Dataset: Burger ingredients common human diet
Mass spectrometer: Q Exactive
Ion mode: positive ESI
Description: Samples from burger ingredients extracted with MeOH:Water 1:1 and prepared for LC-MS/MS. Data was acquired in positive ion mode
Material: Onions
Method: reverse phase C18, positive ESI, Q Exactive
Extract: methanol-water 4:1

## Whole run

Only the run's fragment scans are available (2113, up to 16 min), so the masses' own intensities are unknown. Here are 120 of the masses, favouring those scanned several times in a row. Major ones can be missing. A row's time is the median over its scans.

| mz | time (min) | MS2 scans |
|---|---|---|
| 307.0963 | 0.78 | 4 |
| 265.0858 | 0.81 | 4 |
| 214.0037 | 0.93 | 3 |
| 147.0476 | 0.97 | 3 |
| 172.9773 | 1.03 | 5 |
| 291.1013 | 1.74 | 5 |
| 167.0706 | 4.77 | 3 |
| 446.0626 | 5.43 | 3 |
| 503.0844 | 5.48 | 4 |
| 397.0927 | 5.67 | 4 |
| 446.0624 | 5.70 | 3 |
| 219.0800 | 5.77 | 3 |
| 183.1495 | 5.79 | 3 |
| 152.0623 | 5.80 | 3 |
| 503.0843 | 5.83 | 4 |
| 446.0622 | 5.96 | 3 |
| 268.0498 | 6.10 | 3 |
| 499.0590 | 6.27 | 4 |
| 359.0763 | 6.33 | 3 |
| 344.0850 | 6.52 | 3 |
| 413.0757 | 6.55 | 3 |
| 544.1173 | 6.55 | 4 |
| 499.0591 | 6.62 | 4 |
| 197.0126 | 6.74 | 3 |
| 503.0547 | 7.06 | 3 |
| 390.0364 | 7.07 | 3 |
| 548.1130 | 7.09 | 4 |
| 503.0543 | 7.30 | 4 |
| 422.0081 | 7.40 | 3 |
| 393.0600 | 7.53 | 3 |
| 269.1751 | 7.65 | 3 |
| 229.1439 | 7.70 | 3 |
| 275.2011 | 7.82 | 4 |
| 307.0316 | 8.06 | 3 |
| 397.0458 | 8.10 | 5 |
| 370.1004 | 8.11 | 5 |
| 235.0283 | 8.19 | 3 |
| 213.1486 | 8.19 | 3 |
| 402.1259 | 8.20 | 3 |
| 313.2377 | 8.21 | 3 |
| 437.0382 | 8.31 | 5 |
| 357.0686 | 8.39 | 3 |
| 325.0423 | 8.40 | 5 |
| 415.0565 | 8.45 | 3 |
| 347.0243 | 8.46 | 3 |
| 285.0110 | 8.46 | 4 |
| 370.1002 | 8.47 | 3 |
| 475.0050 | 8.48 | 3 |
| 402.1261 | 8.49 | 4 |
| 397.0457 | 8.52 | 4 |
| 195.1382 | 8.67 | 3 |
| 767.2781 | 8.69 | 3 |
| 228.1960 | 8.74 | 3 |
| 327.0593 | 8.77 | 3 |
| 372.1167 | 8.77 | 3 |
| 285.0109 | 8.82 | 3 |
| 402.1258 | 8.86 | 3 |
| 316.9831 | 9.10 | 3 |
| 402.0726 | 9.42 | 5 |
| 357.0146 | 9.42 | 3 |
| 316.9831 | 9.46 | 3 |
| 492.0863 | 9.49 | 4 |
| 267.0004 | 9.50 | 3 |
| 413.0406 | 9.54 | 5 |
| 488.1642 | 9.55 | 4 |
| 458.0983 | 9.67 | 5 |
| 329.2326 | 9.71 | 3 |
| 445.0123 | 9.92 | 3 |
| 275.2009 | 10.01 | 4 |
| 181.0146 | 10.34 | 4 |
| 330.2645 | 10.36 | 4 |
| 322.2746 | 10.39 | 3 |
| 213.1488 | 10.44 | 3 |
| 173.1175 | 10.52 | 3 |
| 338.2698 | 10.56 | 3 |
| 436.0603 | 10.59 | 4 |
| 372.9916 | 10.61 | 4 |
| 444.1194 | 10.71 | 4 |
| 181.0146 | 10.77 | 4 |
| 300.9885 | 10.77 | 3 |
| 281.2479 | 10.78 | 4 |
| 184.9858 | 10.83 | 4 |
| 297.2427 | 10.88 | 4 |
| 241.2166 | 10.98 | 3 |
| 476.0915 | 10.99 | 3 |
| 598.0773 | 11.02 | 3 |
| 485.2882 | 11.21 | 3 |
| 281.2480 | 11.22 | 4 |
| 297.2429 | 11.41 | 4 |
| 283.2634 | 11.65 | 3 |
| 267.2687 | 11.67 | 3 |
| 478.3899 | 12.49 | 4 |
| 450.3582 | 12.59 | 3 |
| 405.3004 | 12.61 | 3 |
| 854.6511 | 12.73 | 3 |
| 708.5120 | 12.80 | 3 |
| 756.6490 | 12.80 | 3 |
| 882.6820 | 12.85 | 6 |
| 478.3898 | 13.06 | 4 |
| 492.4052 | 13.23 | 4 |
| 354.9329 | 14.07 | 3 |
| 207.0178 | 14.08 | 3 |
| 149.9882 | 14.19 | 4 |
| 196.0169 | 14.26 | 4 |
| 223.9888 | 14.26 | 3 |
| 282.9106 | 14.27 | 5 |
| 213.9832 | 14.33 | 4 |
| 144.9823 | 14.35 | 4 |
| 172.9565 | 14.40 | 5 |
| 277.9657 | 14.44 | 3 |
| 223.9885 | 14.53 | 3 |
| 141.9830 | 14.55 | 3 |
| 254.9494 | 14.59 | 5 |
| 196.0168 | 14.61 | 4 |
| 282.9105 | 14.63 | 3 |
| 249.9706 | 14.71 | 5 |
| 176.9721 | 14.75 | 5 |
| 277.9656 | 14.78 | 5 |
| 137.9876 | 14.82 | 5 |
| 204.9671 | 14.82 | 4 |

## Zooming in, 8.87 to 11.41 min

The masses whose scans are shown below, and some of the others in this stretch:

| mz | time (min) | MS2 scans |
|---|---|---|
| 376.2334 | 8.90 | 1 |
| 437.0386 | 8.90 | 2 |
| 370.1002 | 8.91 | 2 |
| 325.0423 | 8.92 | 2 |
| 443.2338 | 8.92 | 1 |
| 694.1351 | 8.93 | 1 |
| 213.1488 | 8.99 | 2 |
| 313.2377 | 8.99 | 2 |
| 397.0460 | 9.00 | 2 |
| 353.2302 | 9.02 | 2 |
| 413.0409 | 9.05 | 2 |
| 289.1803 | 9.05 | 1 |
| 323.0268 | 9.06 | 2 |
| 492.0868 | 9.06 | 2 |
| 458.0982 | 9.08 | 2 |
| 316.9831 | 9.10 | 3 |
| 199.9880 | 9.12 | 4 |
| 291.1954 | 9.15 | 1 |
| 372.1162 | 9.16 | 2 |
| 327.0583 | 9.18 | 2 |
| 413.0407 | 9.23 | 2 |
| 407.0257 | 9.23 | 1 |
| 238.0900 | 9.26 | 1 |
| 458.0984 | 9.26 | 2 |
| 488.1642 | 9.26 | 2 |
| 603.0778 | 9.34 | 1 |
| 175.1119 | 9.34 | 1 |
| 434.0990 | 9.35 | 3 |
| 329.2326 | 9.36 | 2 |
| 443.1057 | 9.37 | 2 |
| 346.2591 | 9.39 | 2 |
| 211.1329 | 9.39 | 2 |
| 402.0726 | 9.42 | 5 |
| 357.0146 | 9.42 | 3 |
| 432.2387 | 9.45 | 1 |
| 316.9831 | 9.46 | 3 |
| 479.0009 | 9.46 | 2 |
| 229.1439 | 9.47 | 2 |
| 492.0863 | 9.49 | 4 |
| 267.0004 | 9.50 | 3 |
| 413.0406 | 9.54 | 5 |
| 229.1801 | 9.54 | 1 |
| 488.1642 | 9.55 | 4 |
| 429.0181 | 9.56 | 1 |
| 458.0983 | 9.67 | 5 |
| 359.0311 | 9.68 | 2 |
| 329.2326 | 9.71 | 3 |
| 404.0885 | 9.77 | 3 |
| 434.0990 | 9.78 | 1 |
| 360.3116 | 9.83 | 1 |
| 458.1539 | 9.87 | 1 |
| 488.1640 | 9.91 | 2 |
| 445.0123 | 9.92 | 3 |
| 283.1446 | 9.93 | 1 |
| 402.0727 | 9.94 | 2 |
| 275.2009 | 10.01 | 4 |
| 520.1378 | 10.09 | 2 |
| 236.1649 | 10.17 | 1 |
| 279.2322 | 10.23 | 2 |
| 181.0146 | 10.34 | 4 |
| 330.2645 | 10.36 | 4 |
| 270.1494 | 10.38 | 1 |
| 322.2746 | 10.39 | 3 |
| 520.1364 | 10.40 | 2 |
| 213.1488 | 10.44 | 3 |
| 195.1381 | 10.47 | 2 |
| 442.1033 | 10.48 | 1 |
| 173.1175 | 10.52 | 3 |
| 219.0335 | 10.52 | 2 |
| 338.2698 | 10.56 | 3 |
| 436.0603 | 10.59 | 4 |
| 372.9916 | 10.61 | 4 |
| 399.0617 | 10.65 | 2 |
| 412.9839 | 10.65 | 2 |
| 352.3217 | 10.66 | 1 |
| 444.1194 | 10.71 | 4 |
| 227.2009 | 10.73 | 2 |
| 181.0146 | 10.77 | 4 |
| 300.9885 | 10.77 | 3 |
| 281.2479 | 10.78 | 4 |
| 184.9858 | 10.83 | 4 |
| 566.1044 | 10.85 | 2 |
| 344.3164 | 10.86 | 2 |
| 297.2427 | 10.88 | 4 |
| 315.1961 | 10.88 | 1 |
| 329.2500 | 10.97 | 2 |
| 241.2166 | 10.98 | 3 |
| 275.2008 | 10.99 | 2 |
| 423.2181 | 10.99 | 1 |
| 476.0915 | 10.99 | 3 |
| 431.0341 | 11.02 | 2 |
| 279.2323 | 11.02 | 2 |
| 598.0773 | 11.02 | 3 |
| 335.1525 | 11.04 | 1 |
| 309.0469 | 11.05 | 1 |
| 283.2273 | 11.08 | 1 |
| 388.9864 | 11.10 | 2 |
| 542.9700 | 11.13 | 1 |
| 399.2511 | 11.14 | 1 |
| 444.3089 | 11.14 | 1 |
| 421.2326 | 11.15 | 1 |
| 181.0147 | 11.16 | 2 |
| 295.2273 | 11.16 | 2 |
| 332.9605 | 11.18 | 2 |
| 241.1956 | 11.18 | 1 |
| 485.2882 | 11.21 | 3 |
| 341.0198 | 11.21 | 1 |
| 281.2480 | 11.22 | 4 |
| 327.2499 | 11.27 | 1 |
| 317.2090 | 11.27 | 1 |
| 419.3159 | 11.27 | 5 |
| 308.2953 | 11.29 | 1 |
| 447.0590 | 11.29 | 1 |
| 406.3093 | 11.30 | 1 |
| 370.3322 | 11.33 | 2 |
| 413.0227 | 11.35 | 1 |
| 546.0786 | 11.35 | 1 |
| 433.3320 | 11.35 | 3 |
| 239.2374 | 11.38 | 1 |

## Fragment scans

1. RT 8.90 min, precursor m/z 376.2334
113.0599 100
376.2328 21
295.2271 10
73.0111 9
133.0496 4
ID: Formula candidates: C18H34NO7+ 0.68. Under C18H34NO7+: peaks explained: 133.0496 C5H9O4+, 113.0599 C6H9O2+.

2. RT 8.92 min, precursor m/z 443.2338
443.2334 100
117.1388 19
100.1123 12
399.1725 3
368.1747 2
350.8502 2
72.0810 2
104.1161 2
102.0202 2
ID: Composition C28H31N2O3+; not identified further.
Assigned peaks:
  443.2334 precursor
  117.1388 C6H17N2+
  100.1123 C6H14N+
  72.0810 C4H10N+

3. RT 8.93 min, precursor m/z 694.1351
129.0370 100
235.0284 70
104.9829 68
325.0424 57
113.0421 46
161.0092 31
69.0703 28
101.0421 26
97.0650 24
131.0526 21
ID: Small ions: 97.0650 C6H9O+, 69.0703 C5H9+.

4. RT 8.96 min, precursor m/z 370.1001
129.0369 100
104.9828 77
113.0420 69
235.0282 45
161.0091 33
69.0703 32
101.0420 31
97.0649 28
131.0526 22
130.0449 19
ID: Small ions: 97.0649 C6H9O+, 69.0703 C5H9+. Formula candidates: C13H24NO7S2+ 0.19.

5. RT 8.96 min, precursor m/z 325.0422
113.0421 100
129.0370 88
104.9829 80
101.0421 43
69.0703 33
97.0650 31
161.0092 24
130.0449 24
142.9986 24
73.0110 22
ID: Small ions: 97.0650 C6H9O+, 69.0703 C5H9+. Formula candidates: C12H13N4O3S2+ 0.11.

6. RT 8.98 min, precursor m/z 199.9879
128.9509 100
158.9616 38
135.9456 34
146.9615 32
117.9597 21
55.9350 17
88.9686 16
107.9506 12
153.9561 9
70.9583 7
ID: Reads as inorganic or metal-containing ion.

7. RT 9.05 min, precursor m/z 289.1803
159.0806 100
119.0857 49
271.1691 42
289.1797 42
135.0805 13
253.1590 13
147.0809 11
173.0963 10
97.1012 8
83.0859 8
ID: Composition C18H25O3+; not identified further.
Assigned peaks:
  289.1797 precursor
  271.1691 C18H23O2+ (loss of H2O)
  253.1590 C18H21O+ (loss of 2 H2O)
  173.0963 C12H13O+
  159.0806 C11H11O+
  147.0809 C10H11O+
  135.0805 C9H11O+
  119.0857 C9H11+
  97.1012 C7H13+
  83.0859 C6H11+

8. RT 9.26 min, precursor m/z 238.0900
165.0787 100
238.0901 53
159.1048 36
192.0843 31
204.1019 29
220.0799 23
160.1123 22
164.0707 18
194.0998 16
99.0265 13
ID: Composition C12H16NO2S+; not identified further.
Assigned peaks:
  238.0901 precursor
  220.0799 C12H14NOS+ (loss of H2O)
  204.1019 C12H14NO2+ (loss of H2S)
  194.0998 C11H16NS+ (loss of CO2)
  192.0843 C11H14NS+ (loss of CH2O2)
  165.0787 C9H11NO2+•
  164.0707 C9H10NO2+ (loss of C3H6S)
  160.1123 C11H14N+ (loss of CH2O2S)
  159.1048 C11H13N+•
  99.0265 C5H7S+

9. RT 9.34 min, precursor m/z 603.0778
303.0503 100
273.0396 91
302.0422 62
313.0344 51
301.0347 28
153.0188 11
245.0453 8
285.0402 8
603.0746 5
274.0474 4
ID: Composition C30H19O14+; not identified further.
Assigned peaks:
  603.0746 precursor
  313.0344 C16H9O7+
  303.0503 C15H11O7+
  302.0422 C15H10O7+•
  301.0347 C15H9O7+
  285.0402 C15H9O6+
  273.0396 C14H9O6+
  245.0453 C13H9O5+
  153.0188 C7H5O4+

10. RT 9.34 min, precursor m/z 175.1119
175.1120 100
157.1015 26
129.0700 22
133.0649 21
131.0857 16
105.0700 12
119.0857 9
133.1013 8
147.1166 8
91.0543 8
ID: Composition C12H15O+; not identified further.
Assigned peaks:
  175.1120 precursor
  157.1015 C12H13+ (loss of H2O)
  147.1166 C11H15+ (loss of CO)
  133.1013 C10H13+ (loss of C2H2O)
  133.0649 C9H9O+ (loss of C3H6)
  131.0857 C10H11+ (loss of C2H4O)
  129.0700 C10H9+ (loss of C2H6O)
  119.0857 C9H11+ (loss of C3H4O)
  105.0700 C8H9+ (loss of C4H6O)
  91.0543 C7H7+ (loss of C5H8O)

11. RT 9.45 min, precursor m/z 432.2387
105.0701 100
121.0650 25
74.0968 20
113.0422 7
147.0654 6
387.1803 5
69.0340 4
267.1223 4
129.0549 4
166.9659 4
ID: Tentative composition C24H34NO6+.
Assigned peaks:
  387.1803 C22H27O6+ (loss of C2H7N)
  147.0654 C6H11O4+
  121.0650 C8H9O+
  105.0701 C8H9+
  74.0968 C4H12N+
  69.0340 C4H5O+

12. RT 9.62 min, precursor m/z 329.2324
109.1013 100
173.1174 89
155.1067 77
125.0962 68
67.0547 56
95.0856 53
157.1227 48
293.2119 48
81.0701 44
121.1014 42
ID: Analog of FA 18:2;O; mass difference +31.9898, +O2. That gives C18H32O5 ([M+H]+). The formula is firmer than the structure.
Assigned peaks:
  293.2119 C18H29O3+ (loss of 2 H2O)
  155.1067 C9H15O2+
  125.0962 C8H13O+
  121.1014 C9H13+
  109.1013 C8H13+
  95.0856 C7H11+
  81.0701 C6H9+
  67.0547 C5H7+

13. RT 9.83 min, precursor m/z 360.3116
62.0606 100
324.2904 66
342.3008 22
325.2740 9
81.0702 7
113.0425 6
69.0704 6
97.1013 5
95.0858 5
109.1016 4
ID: C20H42NO4+; most likely C20H41NO4 as [M+H]+. No structure assigned.
Candidates for C20H41NO4 [M+H]+, with the chance of each:
  0.11 9,10-dihydroxy-N-(2-hydroxyethyl)octadecanamide, CCCCCCCCC(O)C(O)CCCCCCCC(=O)NCCO
  0.89 not listed
Assigned peaks:
  342.3008 C20H40NO3+ (loss of H2O)
  325.2740 C20H37O3+ (loss of H2O + NH3)
  324.2904 C20H38NO2+ (loss of 2 H2O)
  109.1016 C8H13+
  97.1013 C7H13+
  95.0858 C7H11+
  81.0702 C6H9+
  69.0704 C5H9+
  62.0606 C2H8NO+

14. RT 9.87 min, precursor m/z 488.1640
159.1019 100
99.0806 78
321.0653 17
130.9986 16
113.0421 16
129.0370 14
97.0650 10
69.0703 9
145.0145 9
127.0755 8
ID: Small ions: 159.1019 C8H15O3+, 127.0755 C7H11O2+, 99.0806 C6H11O+, 97.0650 C6H9O+, 69.0703 C5H9+.

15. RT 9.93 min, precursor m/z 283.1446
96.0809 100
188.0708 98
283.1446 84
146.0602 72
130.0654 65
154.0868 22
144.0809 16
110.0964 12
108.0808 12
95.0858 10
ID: C17H19N2O2+; most likely C17H18N2O2 as [M+H]+. No structure assigned.
Candidates for C17H18N2O2 [M+H]+, with the chance of each:
  0.48 2-(2,5-dimethylpyrrol-1-yl)-3-(1H-indol-3-yl)propanoic acid, Cc1ccc(C)n1C(Cc1c[nH]c2ccccc12)C(=O)O
  0.05 2-(3,4-dimethylpyrrol-1-yl)-3-(1H-indol-3-yl)propanoic acid, Cc1cn(C(Cc2c[nH]c3ccccc23)C(=O)O)cc1C
  0.47 not listed
Assigned peaks:
  283.1446 precursor
  188.0708 C11H10NO2+ (loss of C6H9N)
  154.0868 C8H12NO2+
  146.0602 C9H8NO+
  144.0809 C10H10N+
  130.0654 C9H8N+
  110.0964 C7H12N+
  108.0808 C7H10N+
  96.0809 C6H10N+
  95.0858 C7H11+

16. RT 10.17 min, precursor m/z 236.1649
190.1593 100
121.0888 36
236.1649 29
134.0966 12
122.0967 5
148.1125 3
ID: C14H22NO2+; most likely C14H21NO2 as [M+H]+. No structure assigned. Likely class: Carboxylic acids and derivatives.
Candidates for C14H21NO2 [M+H]+, with the chance of each:
  0.11 2-(2,6-dimethylanilino)-4-methylpentanoic acid, Cc1cccc(C)c1NC(CC(C)C)C(=O)O
  0.06 2-(3,5-dimethylanilino)-4-methylpentanoic acid, Cc1cc(C)cc(NC(CC(C)C)C(=O)O)c1
  0.83 not listed
Assigned peaks:
  236.1649 precursor
  190.1593 C13H20N+ (loss of CH2O2)
  134.0966 C9H12N+
  122.0967 C8H12N+
  121.0888 C8H11N+•

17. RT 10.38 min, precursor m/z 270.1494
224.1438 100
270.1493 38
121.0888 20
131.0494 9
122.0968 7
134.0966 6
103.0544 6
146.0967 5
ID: C17H20NO2+; most likely C17H19NO2 as [M+H]+. No structure assigned. Likely class: Carboxylic acids and derivatives.
Candidates for C17H19NO2 [M+H]+, with the chance of each:
  0.12 Cc1cc(C)cc(NC(Cc2ccccc2)C(=O)O)c1 (in silico)
  0.03 2-(3,4-dimethylanilino)-3-phenylpropanoic acid, Cc1ccc(NC(Cc2ccccc2)C(=O)O)cc1C
  0.03 2-(2,6-dimethylanilino)-3-phenylpropanoic acid, Cc1cccc(C)c1NC(Cc1ccccc1)C(=O)O
  0.82 not listed
Assigned peaks:
  270.1493 precursor
  224.1438 C16H18N+ (loss of CH2O2)
  146.0967 C10H12N+
  134.0966 C9H12N+
  131.0494 C9H7O+
  122.0968 C8H12N+
  121.0888 C8H11N+•
  103.0544 C8H7+

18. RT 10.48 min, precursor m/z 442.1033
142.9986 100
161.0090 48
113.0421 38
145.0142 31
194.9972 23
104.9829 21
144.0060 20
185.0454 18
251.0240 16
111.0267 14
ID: Unknown.

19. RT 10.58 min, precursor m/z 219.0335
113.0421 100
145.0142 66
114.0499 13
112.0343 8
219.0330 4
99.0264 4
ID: Composition C9H15S3+; not identified further.
Candidates for C9H14S3 [M+H]+, with the chance of each:
  0.10 2-[(prop-2-enyldisulfanyl)methyl]-3,4-dihydro-2H-thiopyran, C=CCSSCC1CCC=CS1
  0.04 3-[(prop-2-enyldisulfanyl)methyl]-3,4-dihydro-2H-thiopyran, C=CCSSCC1CC=CSC1
  0.86 not listed
Assigned peaks:
  219.0330 precursor
  145.0142 C6H9S2+ (loss of C3H6S)
  113.0421 C6H9S+

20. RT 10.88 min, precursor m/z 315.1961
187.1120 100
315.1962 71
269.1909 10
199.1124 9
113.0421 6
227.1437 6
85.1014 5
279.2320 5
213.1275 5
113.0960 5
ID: [M+H]+ of C20H26O3. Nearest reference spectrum 1,4a-dimethyl-9-oxo-7-propan-2-yl-3,4,10,10a-tetrahydro-2H-phenanthrene-1-carboxylic acid, CC(C)c1ccc2c(c1)C(=O)CC1C(C)(C(=O)O)CCCC21C; the fit is partial, so an isomer is as likely.
Assigned peaks:
  315.1962 precursor
  269.1909 C19H25O+ (loss of CH2O2)
  227.1437 C16H19O+ (loss of C4H8O2)
  213.1275 C15H17O+
  199.1124 C14H15O+
  187.1120 C13H15O+

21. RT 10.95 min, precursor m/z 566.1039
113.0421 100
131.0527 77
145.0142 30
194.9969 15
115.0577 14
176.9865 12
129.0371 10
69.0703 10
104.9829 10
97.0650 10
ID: Small ions: 97.0650 C6H9O+, 69.0703 C5H9+.

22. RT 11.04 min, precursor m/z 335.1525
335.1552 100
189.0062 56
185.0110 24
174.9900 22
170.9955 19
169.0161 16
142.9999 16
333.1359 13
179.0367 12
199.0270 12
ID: Unknown.

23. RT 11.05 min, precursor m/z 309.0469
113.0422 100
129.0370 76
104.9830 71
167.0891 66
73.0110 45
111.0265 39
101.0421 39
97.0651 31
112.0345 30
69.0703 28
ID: Small ions: 97.0651 C6H9O+, 69.0703 C5H9+. Formula candidates: C11H17O6S2+ 0.45.

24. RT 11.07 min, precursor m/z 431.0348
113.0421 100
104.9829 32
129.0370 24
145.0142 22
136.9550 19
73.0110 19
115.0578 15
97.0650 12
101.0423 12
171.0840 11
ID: Small ions: 97.0650 C6H9O+.

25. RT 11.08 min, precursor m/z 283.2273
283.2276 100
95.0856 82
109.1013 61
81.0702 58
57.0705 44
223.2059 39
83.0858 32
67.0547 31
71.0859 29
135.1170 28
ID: Composition C17H31O3+; not identified further.
Assigned peaks:
  283.2276 precursor
  223.2059 C15H27O+ (loss of C2H4O2)
  135.1170 C10H15+
  109.1013 C8H13+
  95.0856 C7H11+
  83.0858 C6H11+
  81.0702 C6H9+
  71.0859 C5H11+
  67.0547 C5H7+
  57.0705 C4H9+

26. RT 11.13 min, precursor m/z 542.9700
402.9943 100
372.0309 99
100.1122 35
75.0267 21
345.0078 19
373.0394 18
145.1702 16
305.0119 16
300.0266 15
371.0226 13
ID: Small ions: 145.1702 C8H21N2+, 100.1122 C6H14N+.

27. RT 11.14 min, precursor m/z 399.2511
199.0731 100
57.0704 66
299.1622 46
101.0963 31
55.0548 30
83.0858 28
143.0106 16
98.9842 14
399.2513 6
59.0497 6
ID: Best structure, with high confidence: Tri(butoxyethyl)phosphate, CCCCOCCOP(=O)(OCCOCCCC)OCCOCCCC (C18H39O7P, [M+H]+).
Candidates for C18H39O7P [M+H]+, with the chance of each:
  0.97 Tri(butoxyethyl)phosphate, CCCCOCCOP(=O)(OCCOCCCC)OCCOCCCC
  0.03 not listed
Assigned peaks:
  399.2513 precursor
  299.1622 C12H28O6P+ (*OP(=O)(OCCOCCCC)OCCOCCCC)
  199.0731 C6H16O5P+
  143.0106 C2H8O5P+
  101.0963 C6H13O+ (*CCOCCCC)
  98.9842 H4O4P+
  83.0858 C6H11+
  59.0497 C3H7O+
  57.0704 C4H9+ (*CCCC)
  55.0548 C4H7+

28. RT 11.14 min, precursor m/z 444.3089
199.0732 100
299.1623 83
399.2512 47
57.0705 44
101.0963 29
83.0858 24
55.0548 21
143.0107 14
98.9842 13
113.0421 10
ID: C20H47NO7P+; most likely C20H43O7P as [M+NH4]+. No structure assigned.
Assigned peaks:
  399.2512 C18H40O7P+ (loss of C2H7N)
  299.1623 C12H28O6P+
  199.0732 C6H16O5P+
  143.0107 C2H8O5P+
  101.0963 C6H13O+
  98.9842 H4O4P+
  83.0858 C6H11+
  57.0705 C4H9+
  55.0548 C4H7+

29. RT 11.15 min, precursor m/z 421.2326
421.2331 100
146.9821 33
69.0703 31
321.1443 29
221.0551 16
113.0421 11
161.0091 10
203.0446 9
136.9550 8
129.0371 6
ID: Comes out with scan 27, and the two masses fit one molecule, C18H39O7P, as [M+H]+ there and [M+Na]+ here. Likely Tri(butoxyethyl)phosphate, CCCCOCCOP(=O)(OCCOCCCC)OCCOCCCC (C18H39O7P, [M+Na]+).
Candidates for C18H39O7P [M+Na]+, with the chance of each:
  0.82 Tri(butoxyethyl)phosphate, CCCCOCCOP(=O)(OCCOCCCC)OCCOCCCC
  0.05 tris[2-(2-methylpropoxy)ethyl] phosphate, CC(C)COCCOP(=O)(OCCOCC(C)C)OCCOCC(C)C
  0.13 not listed
Assigned peaks:
  421.2331 precursor
  321.1443 C12H27NaO6P+
  221.0551 C6H15NaO5P+
  203.0446 C6H13NaO4P+
  146.9821 C2H5NaO4P+
  69.0703 C5H9+

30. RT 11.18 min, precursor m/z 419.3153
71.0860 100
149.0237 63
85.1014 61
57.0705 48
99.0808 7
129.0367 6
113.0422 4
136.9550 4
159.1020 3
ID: Formula candidates: C26H43O4+ 0.72. Under C26H43O4+: fragments: 149.0237 C8H5O3+, 99.0808 C6H11O+, 85.1014 C6H13+, 71.0860 C5H11+, 57.0705 C4H9+. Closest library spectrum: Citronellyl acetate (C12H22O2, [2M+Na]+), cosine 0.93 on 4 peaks; too weak to name it. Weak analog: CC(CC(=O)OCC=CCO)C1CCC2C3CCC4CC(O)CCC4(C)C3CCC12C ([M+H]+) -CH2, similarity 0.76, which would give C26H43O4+.

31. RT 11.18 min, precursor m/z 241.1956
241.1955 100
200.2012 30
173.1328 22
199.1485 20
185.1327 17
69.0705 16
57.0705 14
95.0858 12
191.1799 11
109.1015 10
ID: Tentative composition C18H25+.
Assigned peaks:
  241.1955 precursor
  199.1485 C15H19+ (loss of C3H6)
  191.1799 C14H23+ (loss of C4H2)
  185.1327 C14H17+ (loss of C4H8)
  173.1328 C13H17+ (loss of C5H8)
  109.1015 C8H13+
  95.0858 C7H11+
  69.0705 C5H9+
  57.0705 C4H9+

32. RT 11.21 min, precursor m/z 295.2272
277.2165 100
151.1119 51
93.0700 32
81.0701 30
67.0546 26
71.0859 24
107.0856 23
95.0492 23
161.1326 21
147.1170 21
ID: C18H31O3+; most likely C18H30O3 as [M+H]+. No structure assigned.
Assigned peaks:
  277.2165 C18H29O2+ (loss of H2O)
  161.1326 C12H17+
  151.1119 C10H15O+
  147.1170 C11H15+
  107.0856 C8H11+
  95.0492 C6H7O+
  93.0700 C7H9+
  81.0701 C6H9+
  71.0859 C5H11+
  67.0546 C5H7+

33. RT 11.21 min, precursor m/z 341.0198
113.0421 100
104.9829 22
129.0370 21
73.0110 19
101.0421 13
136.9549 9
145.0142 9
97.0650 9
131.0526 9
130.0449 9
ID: Small ions: 97.0650 C6H9O+.

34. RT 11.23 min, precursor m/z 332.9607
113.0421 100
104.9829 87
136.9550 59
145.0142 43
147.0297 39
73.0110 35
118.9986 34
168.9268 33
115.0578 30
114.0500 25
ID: Unknown.

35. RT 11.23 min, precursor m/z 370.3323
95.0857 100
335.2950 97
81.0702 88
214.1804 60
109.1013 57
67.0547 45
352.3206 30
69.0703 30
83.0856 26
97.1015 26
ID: Composition C22H44NO3+; not identified further.
Assigned peaks:
  352.3206 C22H42NO2+ (loss of H2O)
  335.2950 C22H39O2+ (loss of H2O + NH3)
  214.1804 C12H24NO2+
  109.1013 C8H13+
  97.1015 C7H13+
  95.0857 C7H11+
  83.0856 C6H11+
  81.0702 C6H9+
  69.0703 C5H9+
  67.0547 C5H7+

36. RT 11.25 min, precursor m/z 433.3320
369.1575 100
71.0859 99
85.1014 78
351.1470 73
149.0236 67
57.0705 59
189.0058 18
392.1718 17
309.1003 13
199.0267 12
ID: Composition C27H45O4+; not identified further.
Assigned peaks:
  149.0236 C8H5O3+
  85.1014 C6H13+
  71.0859 C5H11+
  57.0705 C4H9+

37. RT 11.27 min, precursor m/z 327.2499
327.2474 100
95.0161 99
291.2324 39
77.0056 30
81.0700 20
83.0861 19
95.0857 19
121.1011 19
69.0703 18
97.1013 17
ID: Small ions: 121.1011 C9H13+, 97.1013 C7H13+, 95.0857 C7H11+, 83.0861 C6H11+, 81.0700 C6H9+, 69.0703 C5H9+.

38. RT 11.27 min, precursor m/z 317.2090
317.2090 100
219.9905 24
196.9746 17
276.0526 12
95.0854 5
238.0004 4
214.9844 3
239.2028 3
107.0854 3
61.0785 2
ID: Composition C18H30NaO3+; not identified further. Another ion of the same compound would help confirm this.

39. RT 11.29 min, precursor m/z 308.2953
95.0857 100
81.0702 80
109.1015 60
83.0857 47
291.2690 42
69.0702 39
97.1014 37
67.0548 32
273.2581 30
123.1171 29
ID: Tentatively the lipid FA 20:2 amide (C20H37NO, [M+H]+).
Assigned peaks:
  291.2690 C20H35O+ (loss of NH3)
  273.2581 C20H33+ (loss of H2O + NH3)
  123.1171 C9H15+
  109.1015 C8H13+
  97.1014 C7H13+
  95.0857 C7H11+
  83.0857 C6H11+
  81.0702 C6H9+
  69.0702 C5H9+
  67.0548 C5H7+

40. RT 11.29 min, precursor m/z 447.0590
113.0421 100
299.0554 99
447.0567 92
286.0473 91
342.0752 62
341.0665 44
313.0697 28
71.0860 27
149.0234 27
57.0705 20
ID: Small ions: 71.0860 C5H11+, 57.0705 C4H9+. Formula candidates: C16H16N4NaO8S+ 0.09.

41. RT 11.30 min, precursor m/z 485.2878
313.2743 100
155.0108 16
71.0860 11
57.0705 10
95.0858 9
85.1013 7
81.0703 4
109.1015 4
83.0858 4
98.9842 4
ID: Tentatively the lipid LPG 16:0 (C22H45O9P, [M+H]+).
Assigned peaks:
  313.2743 C19H37O3+
  155.0108 C3H8O5P+
  109.1015 C8H13+
  98.9842 H4O4P+
  95.0858 C7H11+
  85.1013 C6H13+
  83.0858 C6H11+
  81.0703 C6H9+
  71.0860 C5H11+
  57.0705 C4H9+

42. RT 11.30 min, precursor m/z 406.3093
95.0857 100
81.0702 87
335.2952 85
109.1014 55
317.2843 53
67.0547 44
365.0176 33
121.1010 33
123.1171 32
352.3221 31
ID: Small ions: 123.1171 C9H15+, 121.1010 C9H13+, 109.1014 C8H13+, 95.0857 C7H11+, 81.0702 C6H9+, 67.0547 C5H7+. Formula candidates: C21H45NO4P+ 0.16.

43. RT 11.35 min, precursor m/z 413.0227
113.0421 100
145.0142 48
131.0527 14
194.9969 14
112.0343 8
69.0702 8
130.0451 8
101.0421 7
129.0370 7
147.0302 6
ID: Formula candidates: C14H13N4O7S2+ 0.56. Top candidate: [M+H]+ of C14H12N4O7S2. Under C14H13N4O7S2+: assigned ions: 129.0370 C6H9OS+, 113.0421 C6H9S+.

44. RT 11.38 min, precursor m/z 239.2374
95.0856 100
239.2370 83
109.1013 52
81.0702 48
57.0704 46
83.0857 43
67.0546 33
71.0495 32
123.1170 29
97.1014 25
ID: Composition C16H31O+; not identified further.
Assigned peaks:
  239.2370 precursor
  123.1170 C9H15+
  109.1013 C8H13+
  97.1014 C7H13+
  95.0856 C7H11+
  83.0857 C6H11+
  81.0702 C6H9+
  71.0495 C4H7O+
  67.0546 C5H7+
  57.0704 C4H9+

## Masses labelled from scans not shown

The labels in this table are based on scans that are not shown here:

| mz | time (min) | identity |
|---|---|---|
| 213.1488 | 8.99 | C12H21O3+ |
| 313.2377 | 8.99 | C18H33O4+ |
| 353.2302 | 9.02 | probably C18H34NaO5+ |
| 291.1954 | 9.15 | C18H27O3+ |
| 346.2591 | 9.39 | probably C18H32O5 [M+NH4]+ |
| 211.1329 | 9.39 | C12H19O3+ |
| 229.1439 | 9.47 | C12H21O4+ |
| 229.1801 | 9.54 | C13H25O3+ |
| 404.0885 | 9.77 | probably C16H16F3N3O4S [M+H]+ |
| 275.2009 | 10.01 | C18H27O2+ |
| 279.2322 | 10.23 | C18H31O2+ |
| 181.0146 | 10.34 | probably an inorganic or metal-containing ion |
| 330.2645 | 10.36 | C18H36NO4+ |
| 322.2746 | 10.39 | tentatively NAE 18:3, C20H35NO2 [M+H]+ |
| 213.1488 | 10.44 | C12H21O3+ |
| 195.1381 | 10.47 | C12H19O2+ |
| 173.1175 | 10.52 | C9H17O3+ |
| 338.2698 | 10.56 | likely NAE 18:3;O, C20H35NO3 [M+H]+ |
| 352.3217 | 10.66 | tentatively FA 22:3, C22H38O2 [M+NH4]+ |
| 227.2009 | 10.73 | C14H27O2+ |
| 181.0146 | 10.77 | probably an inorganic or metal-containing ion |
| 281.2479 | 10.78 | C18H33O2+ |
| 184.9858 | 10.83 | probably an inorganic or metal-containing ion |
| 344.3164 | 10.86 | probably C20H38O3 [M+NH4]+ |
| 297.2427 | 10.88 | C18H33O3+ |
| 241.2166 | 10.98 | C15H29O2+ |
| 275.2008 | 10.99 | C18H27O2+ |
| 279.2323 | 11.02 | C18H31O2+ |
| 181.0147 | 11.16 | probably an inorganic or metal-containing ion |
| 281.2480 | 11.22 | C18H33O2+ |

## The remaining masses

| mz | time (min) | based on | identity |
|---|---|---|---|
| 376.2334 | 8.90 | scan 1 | unknown |
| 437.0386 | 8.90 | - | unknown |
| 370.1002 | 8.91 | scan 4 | unknown |
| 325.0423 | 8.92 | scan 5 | unknown |
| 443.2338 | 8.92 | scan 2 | C28H31N2O3+ |
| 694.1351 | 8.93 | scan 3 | unknown |
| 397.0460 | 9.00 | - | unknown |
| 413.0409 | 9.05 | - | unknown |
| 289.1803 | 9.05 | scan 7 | C18H25O3+ |
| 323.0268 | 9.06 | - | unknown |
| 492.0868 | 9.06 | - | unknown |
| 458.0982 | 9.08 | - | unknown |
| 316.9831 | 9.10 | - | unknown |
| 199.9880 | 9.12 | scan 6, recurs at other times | probably an inorganic or metal-containing ion (perhaps background, or a peak's tail) |
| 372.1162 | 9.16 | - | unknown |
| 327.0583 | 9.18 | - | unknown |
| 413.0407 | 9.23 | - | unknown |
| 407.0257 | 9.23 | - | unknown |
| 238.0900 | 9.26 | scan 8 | C12H16NO2S+ |
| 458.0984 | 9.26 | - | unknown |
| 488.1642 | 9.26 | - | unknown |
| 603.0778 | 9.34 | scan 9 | C30H19O14+ |
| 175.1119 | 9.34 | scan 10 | C12H15O+ |
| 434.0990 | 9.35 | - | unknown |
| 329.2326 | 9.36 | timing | probably [M+H]+ of the molecule that gives 346.2591 (C18H32O5) |
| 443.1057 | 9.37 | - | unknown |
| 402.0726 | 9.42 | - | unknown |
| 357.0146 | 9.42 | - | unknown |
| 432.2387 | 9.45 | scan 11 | tentatively C24H34NO6+ |
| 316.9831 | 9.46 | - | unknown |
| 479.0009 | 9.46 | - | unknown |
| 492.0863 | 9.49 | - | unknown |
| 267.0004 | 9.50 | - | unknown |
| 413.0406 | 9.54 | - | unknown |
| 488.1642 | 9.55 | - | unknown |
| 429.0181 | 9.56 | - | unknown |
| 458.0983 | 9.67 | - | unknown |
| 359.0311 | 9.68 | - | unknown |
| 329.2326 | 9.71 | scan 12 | probably C18H32O5 [M+H]+ |
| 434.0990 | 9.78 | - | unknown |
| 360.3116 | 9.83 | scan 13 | probably C20H41NO4 [M+H]+ |
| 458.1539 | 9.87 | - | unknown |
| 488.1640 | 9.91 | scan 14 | unknown |
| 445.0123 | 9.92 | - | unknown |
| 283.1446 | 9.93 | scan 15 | probably C17H18N2O2 [M+H]+ |
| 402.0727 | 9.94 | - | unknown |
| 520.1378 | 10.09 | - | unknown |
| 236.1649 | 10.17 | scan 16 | probably C14H21NO2 [M+H]+ |
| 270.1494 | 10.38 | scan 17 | probably C17H19NO2 [M+H]+ |
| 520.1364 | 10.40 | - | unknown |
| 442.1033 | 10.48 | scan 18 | unknown |
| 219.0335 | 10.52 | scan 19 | C9H15S3+ |
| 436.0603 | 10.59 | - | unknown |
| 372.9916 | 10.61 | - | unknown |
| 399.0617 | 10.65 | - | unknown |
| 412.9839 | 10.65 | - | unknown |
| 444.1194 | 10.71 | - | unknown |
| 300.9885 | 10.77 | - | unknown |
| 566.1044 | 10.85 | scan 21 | unknown |
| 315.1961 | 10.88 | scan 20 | tentatively 1,4a-dimethyl-9-oxo-7-propan-2-yl-3,4,10,10a-tetrahydro-2H-phenanthrene-1-carboxylic acid or an isomer, C20H26O3 [M+H]+ |
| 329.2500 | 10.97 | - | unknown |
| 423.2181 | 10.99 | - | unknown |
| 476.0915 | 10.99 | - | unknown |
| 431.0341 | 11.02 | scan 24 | unknown |
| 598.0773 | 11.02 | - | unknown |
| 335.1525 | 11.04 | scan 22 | unknown |
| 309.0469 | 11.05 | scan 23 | unknown |
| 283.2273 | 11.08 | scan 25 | C17H31O3+ |
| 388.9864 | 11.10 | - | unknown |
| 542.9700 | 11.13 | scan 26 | unknown |
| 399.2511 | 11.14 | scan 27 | Tri(butoxyethyl)phosphate, C18H39O7P [M+H]+, usually a lab contaminant |
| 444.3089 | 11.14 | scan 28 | probably C20H43O7P [M+NH4]+ |
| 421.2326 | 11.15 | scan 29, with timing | probably [M+Na]+ of the molecule that gives 399.2511 (Tri(butoxyethyl)phosphate), usually a lab contaminant |
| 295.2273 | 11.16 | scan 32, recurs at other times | probably C18H30O3 [M+H]+ (perhaps background, or a peak's tail) |
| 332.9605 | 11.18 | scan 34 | unknown |
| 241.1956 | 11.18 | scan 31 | tentatively C18H25+ |
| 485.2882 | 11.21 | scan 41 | tentatively LPG 16:0, C22H45O9P [M+H]+ |
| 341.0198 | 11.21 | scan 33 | unknown |
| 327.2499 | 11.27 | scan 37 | unknown |
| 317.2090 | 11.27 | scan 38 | probably C18H30NaO3+ |
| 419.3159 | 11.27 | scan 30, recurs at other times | unknown (perhaps background, or a peak's tail) |
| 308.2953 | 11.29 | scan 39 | tentatively FA 20:2 amide, C20H37NO [M+H]+ |
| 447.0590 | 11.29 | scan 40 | unknown |
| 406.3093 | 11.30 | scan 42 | unknown |
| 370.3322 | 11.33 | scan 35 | C22H44NO3+ |
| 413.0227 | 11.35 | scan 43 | unknown |
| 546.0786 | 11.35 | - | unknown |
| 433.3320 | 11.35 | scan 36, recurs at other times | C27H45O4+ (perhaps background, or a peak's tail) |
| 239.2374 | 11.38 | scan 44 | C16H31O+ |

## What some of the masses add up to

- At 9.39 min, 2 masses probably come from one molecule, C18H32O5: 346.2591 [M+NH4]+ and 329.2326 [M+H]+.
- At 11.14 min, 2 masses probably come from one molecule, Tri(butoxyethyl)phosphate (C18H39O7P), usually a lab contaminant: 399.2511 [M+H]+ and 421.2326 [M+Na]+.